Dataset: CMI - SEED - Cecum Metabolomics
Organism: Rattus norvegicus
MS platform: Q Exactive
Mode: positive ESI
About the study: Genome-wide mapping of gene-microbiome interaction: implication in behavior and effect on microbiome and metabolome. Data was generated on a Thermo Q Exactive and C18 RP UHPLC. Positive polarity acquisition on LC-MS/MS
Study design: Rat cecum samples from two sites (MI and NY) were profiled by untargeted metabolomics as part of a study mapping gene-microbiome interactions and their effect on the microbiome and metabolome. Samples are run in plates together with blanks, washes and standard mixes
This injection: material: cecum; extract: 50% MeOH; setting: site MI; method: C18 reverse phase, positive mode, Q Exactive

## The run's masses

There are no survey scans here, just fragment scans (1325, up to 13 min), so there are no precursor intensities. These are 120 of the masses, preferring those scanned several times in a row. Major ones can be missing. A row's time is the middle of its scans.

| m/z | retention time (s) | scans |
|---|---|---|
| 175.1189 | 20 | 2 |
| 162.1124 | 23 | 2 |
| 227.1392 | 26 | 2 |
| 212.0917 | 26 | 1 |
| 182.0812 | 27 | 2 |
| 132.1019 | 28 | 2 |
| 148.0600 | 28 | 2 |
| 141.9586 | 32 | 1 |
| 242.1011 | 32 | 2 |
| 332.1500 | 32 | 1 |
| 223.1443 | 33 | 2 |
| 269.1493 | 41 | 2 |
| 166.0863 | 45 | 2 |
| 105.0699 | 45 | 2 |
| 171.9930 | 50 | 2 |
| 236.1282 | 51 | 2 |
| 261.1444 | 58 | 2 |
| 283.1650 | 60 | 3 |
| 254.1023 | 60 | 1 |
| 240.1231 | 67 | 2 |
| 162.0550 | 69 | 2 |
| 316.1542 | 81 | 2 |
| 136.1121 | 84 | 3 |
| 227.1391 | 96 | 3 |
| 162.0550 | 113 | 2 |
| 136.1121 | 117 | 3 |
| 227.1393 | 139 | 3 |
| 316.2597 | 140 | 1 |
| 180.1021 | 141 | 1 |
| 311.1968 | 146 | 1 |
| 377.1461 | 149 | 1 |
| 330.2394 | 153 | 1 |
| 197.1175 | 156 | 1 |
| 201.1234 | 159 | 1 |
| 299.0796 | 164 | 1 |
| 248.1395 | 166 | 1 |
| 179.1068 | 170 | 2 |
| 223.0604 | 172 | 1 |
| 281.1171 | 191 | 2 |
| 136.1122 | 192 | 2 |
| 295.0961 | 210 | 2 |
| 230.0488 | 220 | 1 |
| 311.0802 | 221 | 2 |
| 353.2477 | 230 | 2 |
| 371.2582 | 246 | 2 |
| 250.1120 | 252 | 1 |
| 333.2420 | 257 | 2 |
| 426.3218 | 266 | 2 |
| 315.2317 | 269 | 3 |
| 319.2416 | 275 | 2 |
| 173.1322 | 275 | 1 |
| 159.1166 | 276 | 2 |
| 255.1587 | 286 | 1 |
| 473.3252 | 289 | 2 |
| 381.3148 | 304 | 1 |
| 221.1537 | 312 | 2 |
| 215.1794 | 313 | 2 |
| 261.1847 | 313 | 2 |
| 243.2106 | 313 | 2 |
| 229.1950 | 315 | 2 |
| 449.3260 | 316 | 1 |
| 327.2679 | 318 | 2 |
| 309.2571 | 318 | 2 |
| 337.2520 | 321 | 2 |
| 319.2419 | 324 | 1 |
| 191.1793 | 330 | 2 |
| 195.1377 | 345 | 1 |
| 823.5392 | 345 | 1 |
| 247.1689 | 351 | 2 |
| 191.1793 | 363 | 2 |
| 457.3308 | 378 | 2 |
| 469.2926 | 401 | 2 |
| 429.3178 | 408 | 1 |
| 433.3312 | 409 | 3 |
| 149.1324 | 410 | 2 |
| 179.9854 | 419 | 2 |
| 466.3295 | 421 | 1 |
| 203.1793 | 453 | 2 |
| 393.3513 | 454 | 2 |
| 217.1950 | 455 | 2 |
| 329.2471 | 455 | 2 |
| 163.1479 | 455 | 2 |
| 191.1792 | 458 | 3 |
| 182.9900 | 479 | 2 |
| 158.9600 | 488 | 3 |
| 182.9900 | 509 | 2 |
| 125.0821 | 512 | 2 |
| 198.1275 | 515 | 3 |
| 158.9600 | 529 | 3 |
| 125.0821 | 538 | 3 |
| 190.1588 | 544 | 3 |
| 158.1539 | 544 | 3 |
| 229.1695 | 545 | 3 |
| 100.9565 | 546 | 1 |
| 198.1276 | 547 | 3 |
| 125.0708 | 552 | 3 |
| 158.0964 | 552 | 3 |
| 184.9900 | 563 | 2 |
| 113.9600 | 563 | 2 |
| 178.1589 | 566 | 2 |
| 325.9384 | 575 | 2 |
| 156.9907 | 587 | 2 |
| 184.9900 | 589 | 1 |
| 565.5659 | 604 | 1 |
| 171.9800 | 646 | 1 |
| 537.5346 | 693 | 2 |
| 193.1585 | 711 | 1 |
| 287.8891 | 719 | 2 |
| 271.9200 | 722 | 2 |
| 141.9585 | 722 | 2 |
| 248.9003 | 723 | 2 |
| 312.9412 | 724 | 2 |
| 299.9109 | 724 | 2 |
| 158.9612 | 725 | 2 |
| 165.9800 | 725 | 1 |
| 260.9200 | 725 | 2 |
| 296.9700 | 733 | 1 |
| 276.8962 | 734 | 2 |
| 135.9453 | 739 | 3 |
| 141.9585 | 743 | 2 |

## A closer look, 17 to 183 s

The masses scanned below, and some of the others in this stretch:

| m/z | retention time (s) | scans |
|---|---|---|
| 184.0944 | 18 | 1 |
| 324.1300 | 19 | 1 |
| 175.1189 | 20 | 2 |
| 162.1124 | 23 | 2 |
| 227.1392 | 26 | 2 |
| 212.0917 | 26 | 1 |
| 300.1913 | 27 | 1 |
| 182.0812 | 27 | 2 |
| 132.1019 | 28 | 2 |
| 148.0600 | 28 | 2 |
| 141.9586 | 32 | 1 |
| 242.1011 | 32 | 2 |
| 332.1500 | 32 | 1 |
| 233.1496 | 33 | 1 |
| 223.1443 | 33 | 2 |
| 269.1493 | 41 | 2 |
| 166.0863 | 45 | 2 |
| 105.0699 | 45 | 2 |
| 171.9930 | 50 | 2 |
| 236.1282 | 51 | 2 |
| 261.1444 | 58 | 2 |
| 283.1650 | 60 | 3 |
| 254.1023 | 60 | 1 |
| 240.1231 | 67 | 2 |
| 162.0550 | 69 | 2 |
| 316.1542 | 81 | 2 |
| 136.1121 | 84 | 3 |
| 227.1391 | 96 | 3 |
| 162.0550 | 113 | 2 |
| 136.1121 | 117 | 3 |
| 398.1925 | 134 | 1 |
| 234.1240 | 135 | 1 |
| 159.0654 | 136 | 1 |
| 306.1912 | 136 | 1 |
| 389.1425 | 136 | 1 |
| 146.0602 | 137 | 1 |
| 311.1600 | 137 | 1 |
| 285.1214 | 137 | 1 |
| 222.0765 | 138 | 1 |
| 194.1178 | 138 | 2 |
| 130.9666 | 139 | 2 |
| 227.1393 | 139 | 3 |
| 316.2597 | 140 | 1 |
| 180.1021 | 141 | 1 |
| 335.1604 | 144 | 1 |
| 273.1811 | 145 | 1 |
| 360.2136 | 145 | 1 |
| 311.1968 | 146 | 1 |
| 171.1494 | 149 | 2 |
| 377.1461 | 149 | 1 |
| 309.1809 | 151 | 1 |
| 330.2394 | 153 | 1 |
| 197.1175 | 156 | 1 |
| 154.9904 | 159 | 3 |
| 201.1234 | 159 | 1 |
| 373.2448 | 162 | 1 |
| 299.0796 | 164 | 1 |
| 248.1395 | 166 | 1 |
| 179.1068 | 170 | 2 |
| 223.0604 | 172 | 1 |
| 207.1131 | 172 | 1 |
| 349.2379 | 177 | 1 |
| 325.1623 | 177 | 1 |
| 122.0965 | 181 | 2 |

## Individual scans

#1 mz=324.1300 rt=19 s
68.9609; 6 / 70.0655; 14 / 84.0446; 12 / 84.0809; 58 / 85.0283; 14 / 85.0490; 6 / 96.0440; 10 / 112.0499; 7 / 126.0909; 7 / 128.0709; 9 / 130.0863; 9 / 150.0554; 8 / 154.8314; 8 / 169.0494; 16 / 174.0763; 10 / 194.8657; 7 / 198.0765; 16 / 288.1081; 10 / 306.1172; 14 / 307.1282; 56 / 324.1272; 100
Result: Best ion formula, uncertain: C12H22NO9+. A better scan would help confirm this. Estimated probability 0.78.
Peak formulas, by exact mass:
  70.0655 C4H8N+
  84.0446 C4H6NO+
  84.0809 C5H10N+
  85.0283 C4H5O2+
  96.0440 C5H6NO+
  126.0909 C7H12NO+
  128.0709 C6H10NO2+
  130.0863 C6H12NO2+
  150.0554 C8H8NO2+
  169.0494 C8H9O4+
  174.0763 C7H12NO4+
  198.0765 C9H12NO4+
  288.1081 C12H18NO7+
  306.1172 C12H20NO8+
  324.1272 C12H22NO9+ precursor

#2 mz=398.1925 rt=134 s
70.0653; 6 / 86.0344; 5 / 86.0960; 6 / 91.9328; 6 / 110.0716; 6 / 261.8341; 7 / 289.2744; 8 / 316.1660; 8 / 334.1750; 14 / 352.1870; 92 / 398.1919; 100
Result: Mass differences fit CH2O2 to 352.1870. Ranked ion formulas (unconfirmed): C18H28N3O7+, score 0.65. The first would be C18H27N3O7 as [M+H]+. Assuming C18H28N3O7+: fragments: 352.1870 C17H26N3O5+, 334.1750 C17H24N3O4+, 316.1660 C17H22N3O3+, 110.0716 C5H8N3+, 86.0960 C5H12N+, 70.0653 C4H8N+. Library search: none.

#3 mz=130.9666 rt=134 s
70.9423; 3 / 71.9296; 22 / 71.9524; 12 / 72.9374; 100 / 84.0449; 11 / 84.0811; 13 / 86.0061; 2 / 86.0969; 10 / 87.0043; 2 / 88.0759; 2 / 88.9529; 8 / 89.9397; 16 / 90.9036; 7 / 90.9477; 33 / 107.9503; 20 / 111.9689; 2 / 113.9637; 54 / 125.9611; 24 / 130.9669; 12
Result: Likely inorganic or metal-containing ion. Estimated probability 0.80.

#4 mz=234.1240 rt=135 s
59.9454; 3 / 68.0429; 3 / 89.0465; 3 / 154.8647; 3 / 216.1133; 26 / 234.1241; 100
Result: Ion C12H16N3O2+, likely [M+H]+ of C12H15N3O2; structure open. Estimated probability 0.80.
Peak formulas, by exact mass:
  216.1133 C12H14N3O+
  234.1241 C12H16N3O2+ precursor

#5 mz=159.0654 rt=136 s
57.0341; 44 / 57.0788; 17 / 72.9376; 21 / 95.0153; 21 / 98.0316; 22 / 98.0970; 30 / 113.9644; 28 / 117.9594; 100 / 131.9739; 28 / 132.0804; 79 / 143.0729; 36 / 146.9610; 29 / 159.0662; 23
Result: Likely inorganic or metal-containing ion. A better scan would help confirm this. Estimated probability 0.78.

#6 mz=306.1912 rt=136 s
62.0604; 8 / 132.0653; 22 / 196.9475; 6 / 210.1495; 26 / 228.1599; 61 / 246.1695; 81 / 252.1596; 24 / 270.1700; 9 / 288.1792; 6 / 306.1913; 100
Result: Ion C14H28NO6+, likely [M+H]+ of C14H27NO6; structure open. Estimated probability 0.99.
Peak formulas, by exact mass:
  62.0604 C2H8NO+
  132.0653 C5H10NO3+
  210.1495 C12H20NO2+
  228.1599 C12H22NO3+
  246.1695 C12H24NO4+
  252.1596 C14H22NO3+
  270.1700 C14H24NO4+
  306.1913 C14H28NO6+ precursor

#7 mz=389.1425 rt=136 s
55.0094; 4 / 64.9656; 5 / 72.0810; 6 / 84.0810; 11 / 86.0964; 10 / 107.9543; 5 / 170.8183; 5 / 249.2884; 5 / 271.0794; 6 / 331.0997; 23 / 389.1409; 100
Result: By mass alone: 86.0964 C5H12N+, 84.0810 C5H10N+, 72.0810 C4H10N+. Possible markers: 86.0964 (leucine or isoleucine immonium), 84.0810 (lysine or pipecolate immonium). Formula: undetermined. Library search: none.

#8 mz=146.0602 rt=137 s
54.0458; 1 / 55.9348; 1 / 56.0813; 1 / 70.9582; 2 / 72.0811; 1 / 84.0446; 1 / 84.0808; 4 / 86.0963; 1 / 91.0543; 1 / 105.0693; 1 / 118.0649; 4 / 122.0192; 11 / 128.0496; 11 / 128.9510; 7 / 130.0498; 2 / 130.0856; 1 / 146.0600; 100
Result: Ion formula C9H8NO+; adduct and structure open.

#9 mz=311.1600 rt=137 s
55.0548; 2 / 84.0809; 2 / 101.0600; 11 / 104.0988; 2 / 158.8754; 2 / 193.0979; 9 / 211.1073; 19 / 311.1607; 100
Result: Best ion formula, uncertain: C15H23N2O5+. A better scan would help confirm this. Estimated probability 0.70.
Peak formulas, by exact mass:
  55.0548 C4H7+
  84.0809 C5H10N+
  101.0600 C5H9O2+
  193.0979 C10H13N2O2+
  211.1073 C10H15N2O3+
  311.1607 C15H23N2O5+ precursor

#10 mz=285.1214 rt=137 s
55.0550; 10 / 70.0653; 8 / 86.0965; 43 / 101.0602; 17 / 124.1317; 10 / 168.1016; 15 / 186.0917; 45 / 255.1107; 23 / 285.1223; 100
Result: Ion C14H18N2NaO3+, likely [M+Na]+ of C14H18N2O3; structure open. A better scan would help confirm this. Estimated probability 0.74.
Peak formulas, by exact mass:
  55.0550 C4H7+
  70.0653 C4H8N+
  86.0965 C5H12N+
  101.0602 C5H9O2+
  168.1016 C9H14NO2+
  186.0917 C12H12NO+
  255.1107 C13H16N2NaO2+
  285.1223 C14H18N2NaO3+ precursor

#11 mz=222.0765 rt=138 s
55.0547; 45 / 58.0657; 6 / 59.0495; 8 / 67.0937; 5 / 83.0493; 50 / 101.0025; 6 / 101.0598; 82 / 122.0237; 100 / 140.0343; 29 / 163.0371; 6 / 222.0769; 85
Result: Ranked ion formulas (unconfirmed): C11H12NO4+, score 0.81. The first would be C11H11NO4 as [M+H]+. Assuming C11H12NO4+: assigned ions: 140.0343 C6H6NO3+, 122.0237 C6H4NO2+, 101.0598 C5H9O2+, 83.0493 C5H7O+, 59.0495 C3H7O+, 58.0657 C3H8N+, 55.0547 C4H7+. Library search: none.

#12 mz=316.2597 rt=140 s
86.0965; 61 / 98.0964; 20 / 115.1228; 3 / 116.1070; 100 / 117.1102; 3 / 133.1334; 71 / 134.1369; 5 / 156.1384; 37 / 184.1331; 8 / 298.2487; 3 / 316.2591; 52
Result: Ranked ion formulas (unconfirmed): C16H34N3O3+, score 0.84. The first would be C16H33N3O3 as [M+H]+. Assuming C16H34N3O3+: assigned ions: 184.1331 C10H18NO2+, 156.1384 C9H18NO+, 133.1334 C6H17N2O+, 116.1070 C6H14NO+, 98.0964 C6H12N+, 86.0965 C5H12N+. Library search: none.

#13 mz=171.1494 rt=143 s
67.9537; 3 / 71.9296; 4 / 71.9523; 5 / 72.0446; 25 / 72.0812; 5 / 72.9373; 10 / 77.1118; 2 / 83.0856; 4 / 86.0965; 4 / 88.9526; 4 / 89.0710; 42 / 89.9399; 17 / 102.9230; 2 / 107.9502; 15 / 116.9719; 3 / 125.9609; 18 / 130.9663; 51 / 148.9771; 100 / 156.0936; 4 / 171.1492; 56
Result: Best ion formula, uncertain: C9H19N2O+. Some main peaks are unassigned, so the spectrum may be mixed.

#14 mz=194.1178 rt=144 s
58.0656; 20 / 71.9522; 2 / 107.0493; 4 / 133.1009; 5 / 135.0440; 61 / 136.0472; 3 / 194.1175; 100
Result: [M]+ of C11H16NO2; best candidate, uncertain: (4-carboxyphenyl)methyl-trimethylazanium, C[N+](C)(C)Cc1ccc(C(=O)O)cc1. Estimated probability 0.57.
Possible structures for C11H16NO2 [M]+ (probability):
  (4-carboxyphenyl)methyl-trimethylazanium, C[N+](C)(C)Cc1ccc(C(=O)O)cc1: 0.57
  (3-carboxyphenyl)methyl-trimethylazanium, C[N+](C)(C)Cc1cccc(C(=O)O)c1: 0.06
  not listed: 0.37
Peak formulas, by exact mass:
  58.0656 C3H8N+
  107.0493 C7H7O+
  133.1009 C10H13+
  135.0440 C8H7O2+
  194.1175 C11H16NO2+ precursor

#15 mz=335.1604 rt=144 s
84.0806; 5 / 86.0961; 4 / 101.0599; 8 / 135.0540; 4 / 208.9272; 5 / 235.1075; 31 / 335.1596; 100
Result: Ion C17H23N2O5+, likely [M+H]+ of C17H22N2O5; structure open. A better scan would help confirm this. Estimated probability 0.75.
Peak formulas, by exact mass:
  84.0806 C5H10N+
  86.0961 C5H12N+
  101.0599 C5H9O2+
  235.1075 C12H15N2O3+
  335.1596 C17H23N2O5+ precursor

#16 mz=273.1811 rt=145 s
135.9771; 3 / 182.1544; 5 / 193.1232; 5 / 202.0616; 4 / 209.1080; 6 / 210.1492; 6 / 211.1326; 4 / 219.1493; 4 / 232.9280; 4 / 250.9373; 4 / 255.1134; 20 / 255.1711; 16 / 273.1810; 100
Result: Best ion formula, uncertain: C13H25N2O4+.

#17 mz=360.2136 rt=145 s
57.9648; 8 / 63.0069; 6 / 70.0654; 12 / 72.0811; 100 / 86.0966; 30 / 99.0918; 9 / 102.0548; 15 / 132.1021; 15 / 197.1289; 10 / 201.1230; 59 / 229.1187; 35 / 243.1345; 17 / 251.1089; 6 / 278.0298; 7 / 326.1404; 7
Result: Ion C16H30N3O6+, likely [M+H]+ of C16H29N3O6; structure open. Estimated probability 0.94.
Possible structures for C16H29N3O6 [M+H]+ (probability):
  Val-Glu-Ile, CCC(C)C(NC(=O)C(CCC(=O)O)NC(=O)C(N)C(C)C)C(=O)O: 0.07
  Glu-Val-Ile, CCC(C)C(NC(=O)C(NC(=O)C(N)CCC(=O)O)C(C)C)C(=O)O: 0.03
  not listed: 0.90
Peak formulas, by exact mass:
  63.0069 CH3O3+
  70.0654 C4H8N+
  72.0811 C4H10N+
  86.0966 C5H12N+
  99.0918 C5H11N2+
  102.0548 C4H8NO2+
  132.1021 C6H14NO2+
  197.1289 C10H17N2O2+
  201.1230 C9H17N2O3+
  229.1187 C10H17N2O4+
  243.1345 C11H19N2O4+

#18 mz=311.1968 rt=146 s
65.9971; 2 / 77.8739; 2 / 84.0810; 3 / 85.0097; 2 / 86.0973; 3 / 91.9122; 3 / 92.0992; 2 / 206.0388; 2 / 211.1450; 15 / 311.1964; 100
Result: Best ion formula, uncertain: C16H27N2O4+. A better scan would help confirm this. Estimated probability 0.79.
Possible structures for C16H26N2O4 [M+H]+ (probability):
  CC(C)CC1C(=O)N2CCCC2C2(O)OC(C(C)C)C(=O)N12: 0.21
  CC(C)CC1NC(=O)C(C(C)C)OC(=O)C2CCCN2C1=O (in silico): 0.03
  not listed: 0.76
Peak formulas, by exact mass:
  65.9971 C3NO+
  84.0810 C5H10N+
  86.0973 C5H12N+
  211.1450 C11H19N2O2+
  311.1964 C16H27N2O4+ precursor

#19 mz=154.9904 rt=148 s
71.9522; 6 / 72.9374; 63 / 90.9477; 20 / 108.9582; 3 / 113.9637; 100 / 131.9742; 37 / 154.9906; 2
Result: Likely inorganic or metal-containing ion. Estimated probability 0.80.

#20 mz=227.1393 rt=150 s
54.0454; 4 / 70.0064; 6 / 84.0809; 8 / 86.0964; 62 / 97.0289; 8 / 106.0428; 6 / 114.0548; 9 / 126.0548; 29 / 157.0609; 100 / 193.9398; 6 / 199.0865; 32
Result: [M+H]+ of C11H18N2O3, probably pentobarbital, CCCC(C)C1(CC)C(=O)NC(=O)NC1=O. Estimated probability 0.73.
Possible structures for C11H18N2O3 [M+H]+ (probability):
  pentobarbital, CCCC(C)C1(CC)C(=O)NC(=O)NC1=O: 0.73
  5-ethyl-5-pentan-3-yl-1,3-diazinane-2,4,6-trione, CCC(CC)C1(CC)C(=O)NC(=O)NC1=O: 0.05
  not listed: 0.22
Peak formulas, by exact mass:
  84.0809 C5H10N+
  86.0964 C5H12N+
  97.0289 C5H5O2+
  114.0548 C5H8NO2+
  126.0548 C6H8NO2+
  157.0609 C6H9N2O3+ from *C1(CC)C(=O)NC(=O)NC1=O

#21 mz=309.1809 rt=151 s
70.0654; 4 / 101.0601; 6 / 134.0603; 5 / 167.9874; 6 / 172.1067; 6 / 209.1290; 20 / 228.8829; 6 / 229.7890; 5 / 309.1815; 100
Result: Ion C16H25N2O4+, likely [M+H]+ of C16H24N2O4; structure open. Estimated probability 0.71.
Peak formulas, by exact mass:
  70.0654 C4H8N+
  101.0601 C5H9O2+
  134.0603 C8H8NO+
  209.1290 C11H17N2O2+
  309.1815 C16H25N2O4+ precursor

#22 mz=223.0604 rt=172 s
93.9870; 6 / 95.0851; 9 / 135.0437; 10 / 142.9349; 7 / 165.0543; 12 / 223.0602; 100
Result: Best ion formula, uncertain: C11H11O5+. Estimated probability 0.71.
Peak formulas, by exact mass:
  135.0437 C8H7O2+
  165.0543 C9H9O3+
  223.0602 C11H11O5+ precursor

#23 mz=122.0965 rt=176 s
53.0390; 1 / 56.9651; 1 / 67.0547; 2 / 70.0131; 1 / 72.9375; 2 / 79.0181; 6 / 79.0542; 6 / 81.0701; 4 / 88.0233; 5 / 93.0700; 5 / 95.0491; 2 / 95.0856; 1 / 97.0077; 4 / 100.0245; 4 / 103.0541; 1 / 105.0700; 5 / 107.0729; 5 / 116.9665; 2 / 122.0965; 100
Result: Ion formula C8H12N+; adduct and structure open. Estimated probability 0.99.
Peak formulas, by exact mass:
  53.0390 C4H5+
  67.0547 C5H7+
  79.0542 C6H7+
  81.0701 C6H9+
  93.0700 C7H9+
  95.0856 C7H11+
  105.0700 C8H9+
  107.0729 C7H9N+•
  122.0965 C8H12N+ precursor

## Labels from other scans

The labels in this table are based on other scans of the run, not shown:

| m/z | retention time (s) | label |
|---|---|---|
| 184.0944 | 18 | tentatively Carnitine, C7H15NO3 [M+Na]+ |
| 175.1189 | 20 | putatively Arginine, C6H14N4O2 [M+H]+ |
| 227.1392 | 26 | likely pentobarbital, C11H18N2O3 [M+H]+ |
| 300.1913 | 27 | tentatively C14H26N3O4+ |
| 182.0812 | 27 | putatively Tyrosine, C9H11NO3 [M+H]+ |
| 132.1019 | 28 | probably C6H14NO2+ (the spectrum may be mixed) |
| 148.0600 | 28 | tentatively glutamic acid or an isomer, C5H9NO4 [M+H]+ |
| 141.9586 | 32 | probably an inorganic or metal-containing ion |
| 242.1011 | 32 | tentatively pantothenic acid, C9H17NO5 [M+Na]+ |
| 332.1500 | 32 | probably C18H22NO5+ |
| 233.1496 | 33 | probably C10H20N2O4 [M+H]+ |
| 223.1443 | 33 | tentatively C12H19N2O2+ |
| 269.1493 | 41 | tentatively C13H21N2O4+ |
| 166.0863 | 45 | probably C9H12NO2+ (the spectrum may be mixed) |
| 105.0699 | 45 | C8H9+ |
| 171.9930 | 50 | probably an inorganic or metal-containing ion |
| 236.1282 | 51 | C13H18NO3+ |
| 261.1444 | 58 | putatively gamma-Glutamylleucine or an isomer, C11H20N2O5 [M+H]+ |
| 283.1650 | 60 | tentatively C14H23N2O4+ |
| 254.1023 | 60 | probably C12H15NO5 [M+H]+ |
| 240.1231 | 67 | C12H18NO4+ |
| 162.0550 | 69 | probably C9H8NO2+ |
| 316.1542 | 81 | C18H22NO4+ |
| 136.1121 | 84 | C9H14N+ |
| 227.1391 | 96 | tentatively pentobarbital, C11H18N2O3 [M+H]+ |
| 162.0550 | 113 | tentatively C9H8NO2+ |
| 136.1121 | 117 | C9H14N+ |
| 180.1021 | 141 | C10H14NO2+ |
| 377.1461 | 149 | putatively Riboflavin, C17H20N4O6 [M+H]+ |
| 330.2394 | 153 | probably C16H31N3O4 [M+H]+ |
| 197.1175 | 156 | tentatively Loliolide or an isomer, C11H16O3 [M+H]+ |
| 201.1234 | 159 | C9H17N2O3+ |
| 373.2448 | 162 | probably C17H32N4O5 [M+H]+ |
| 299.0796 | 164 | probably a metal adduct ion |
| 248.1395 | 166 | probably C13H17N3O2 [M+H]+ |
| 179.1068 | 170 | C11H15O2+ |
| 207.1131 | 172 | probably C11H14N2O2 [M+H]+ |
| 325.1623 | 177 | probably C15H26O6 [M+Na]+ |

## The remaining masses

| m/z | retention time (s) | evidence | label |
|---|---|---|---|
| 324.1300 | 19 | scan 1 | tentatively C12H22NO9+ |
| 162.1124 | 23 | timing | probably [M+H]+ of the molecule that gives 184.0944 (tentatively Carnitine) |
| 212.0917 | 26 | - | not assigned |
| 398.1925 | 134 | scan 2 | not assigned |
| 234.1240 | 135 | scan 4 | probably C12H15N3O2 [M+H]+ |
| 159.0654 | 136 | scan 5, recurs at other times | probably an inorganic or metal-containing ion (perhaps background, or a peak's tail) |
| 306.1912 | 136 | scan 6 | probably C14H27NO6 [M+H]+ |
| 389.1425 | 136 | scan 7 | not assigned |
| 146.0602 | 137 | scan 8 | probably C9H8NO+ |
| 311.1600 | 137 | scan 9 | tentatively C15H23N2O5+ |
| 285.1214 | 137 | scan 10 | probably C14H18N2O3 [M+Na]+ |
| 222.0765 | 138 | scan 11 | not assigned |
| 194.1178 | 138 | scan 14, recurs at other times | tentatively (4-carboxyphenyl)methyl-trimethylazanium, C11H16NO2 [M]+, usually a lab contaminant (perhaps background, or a peak's tail) |
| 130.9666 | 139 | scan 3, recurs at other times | probably an inorganic or metal-containing ion (perhaps background, or a peak's tail) |
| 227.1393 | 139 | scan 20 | likely pentobarbital, C11H18N2O3 [M+H]+ |
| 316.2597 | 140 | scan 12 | not assigned |
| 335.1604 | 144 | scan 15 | probably C17H22N2O5 [M+H]+ |
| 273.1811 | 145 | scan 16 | tentatively C13H25N2O4+ |
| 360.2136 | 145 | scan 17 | probably C16H29N3O6 [M+H]+ |
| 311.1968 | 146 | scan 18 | tentatively C16H27N2O4+ |
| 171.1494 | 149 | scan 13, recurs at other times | tentatively C9H19N2O+ (the spectrum may be mixed) (perhaps background, or a peak's tail) |
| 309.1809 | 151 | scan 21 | probably C16H24N2O4 [M+H]+ |
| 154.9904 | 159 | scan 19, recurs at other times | probably an inorganic or metal-containing ion (perhaps background, or a peak's tail) |
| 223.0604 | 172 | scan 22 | tentatively C11H11O5+ |
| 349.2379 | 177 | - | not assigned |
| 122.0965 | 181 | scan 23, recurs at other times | C8H12N+ (perhaps background, or a peak's tail) |

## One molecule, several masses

- At 18 s, 2 masses probably come from one molecule, tentatively Carnitine (C7H15NO3): 184.0944 [M+Na]+ and 162.1124 [M+H]+.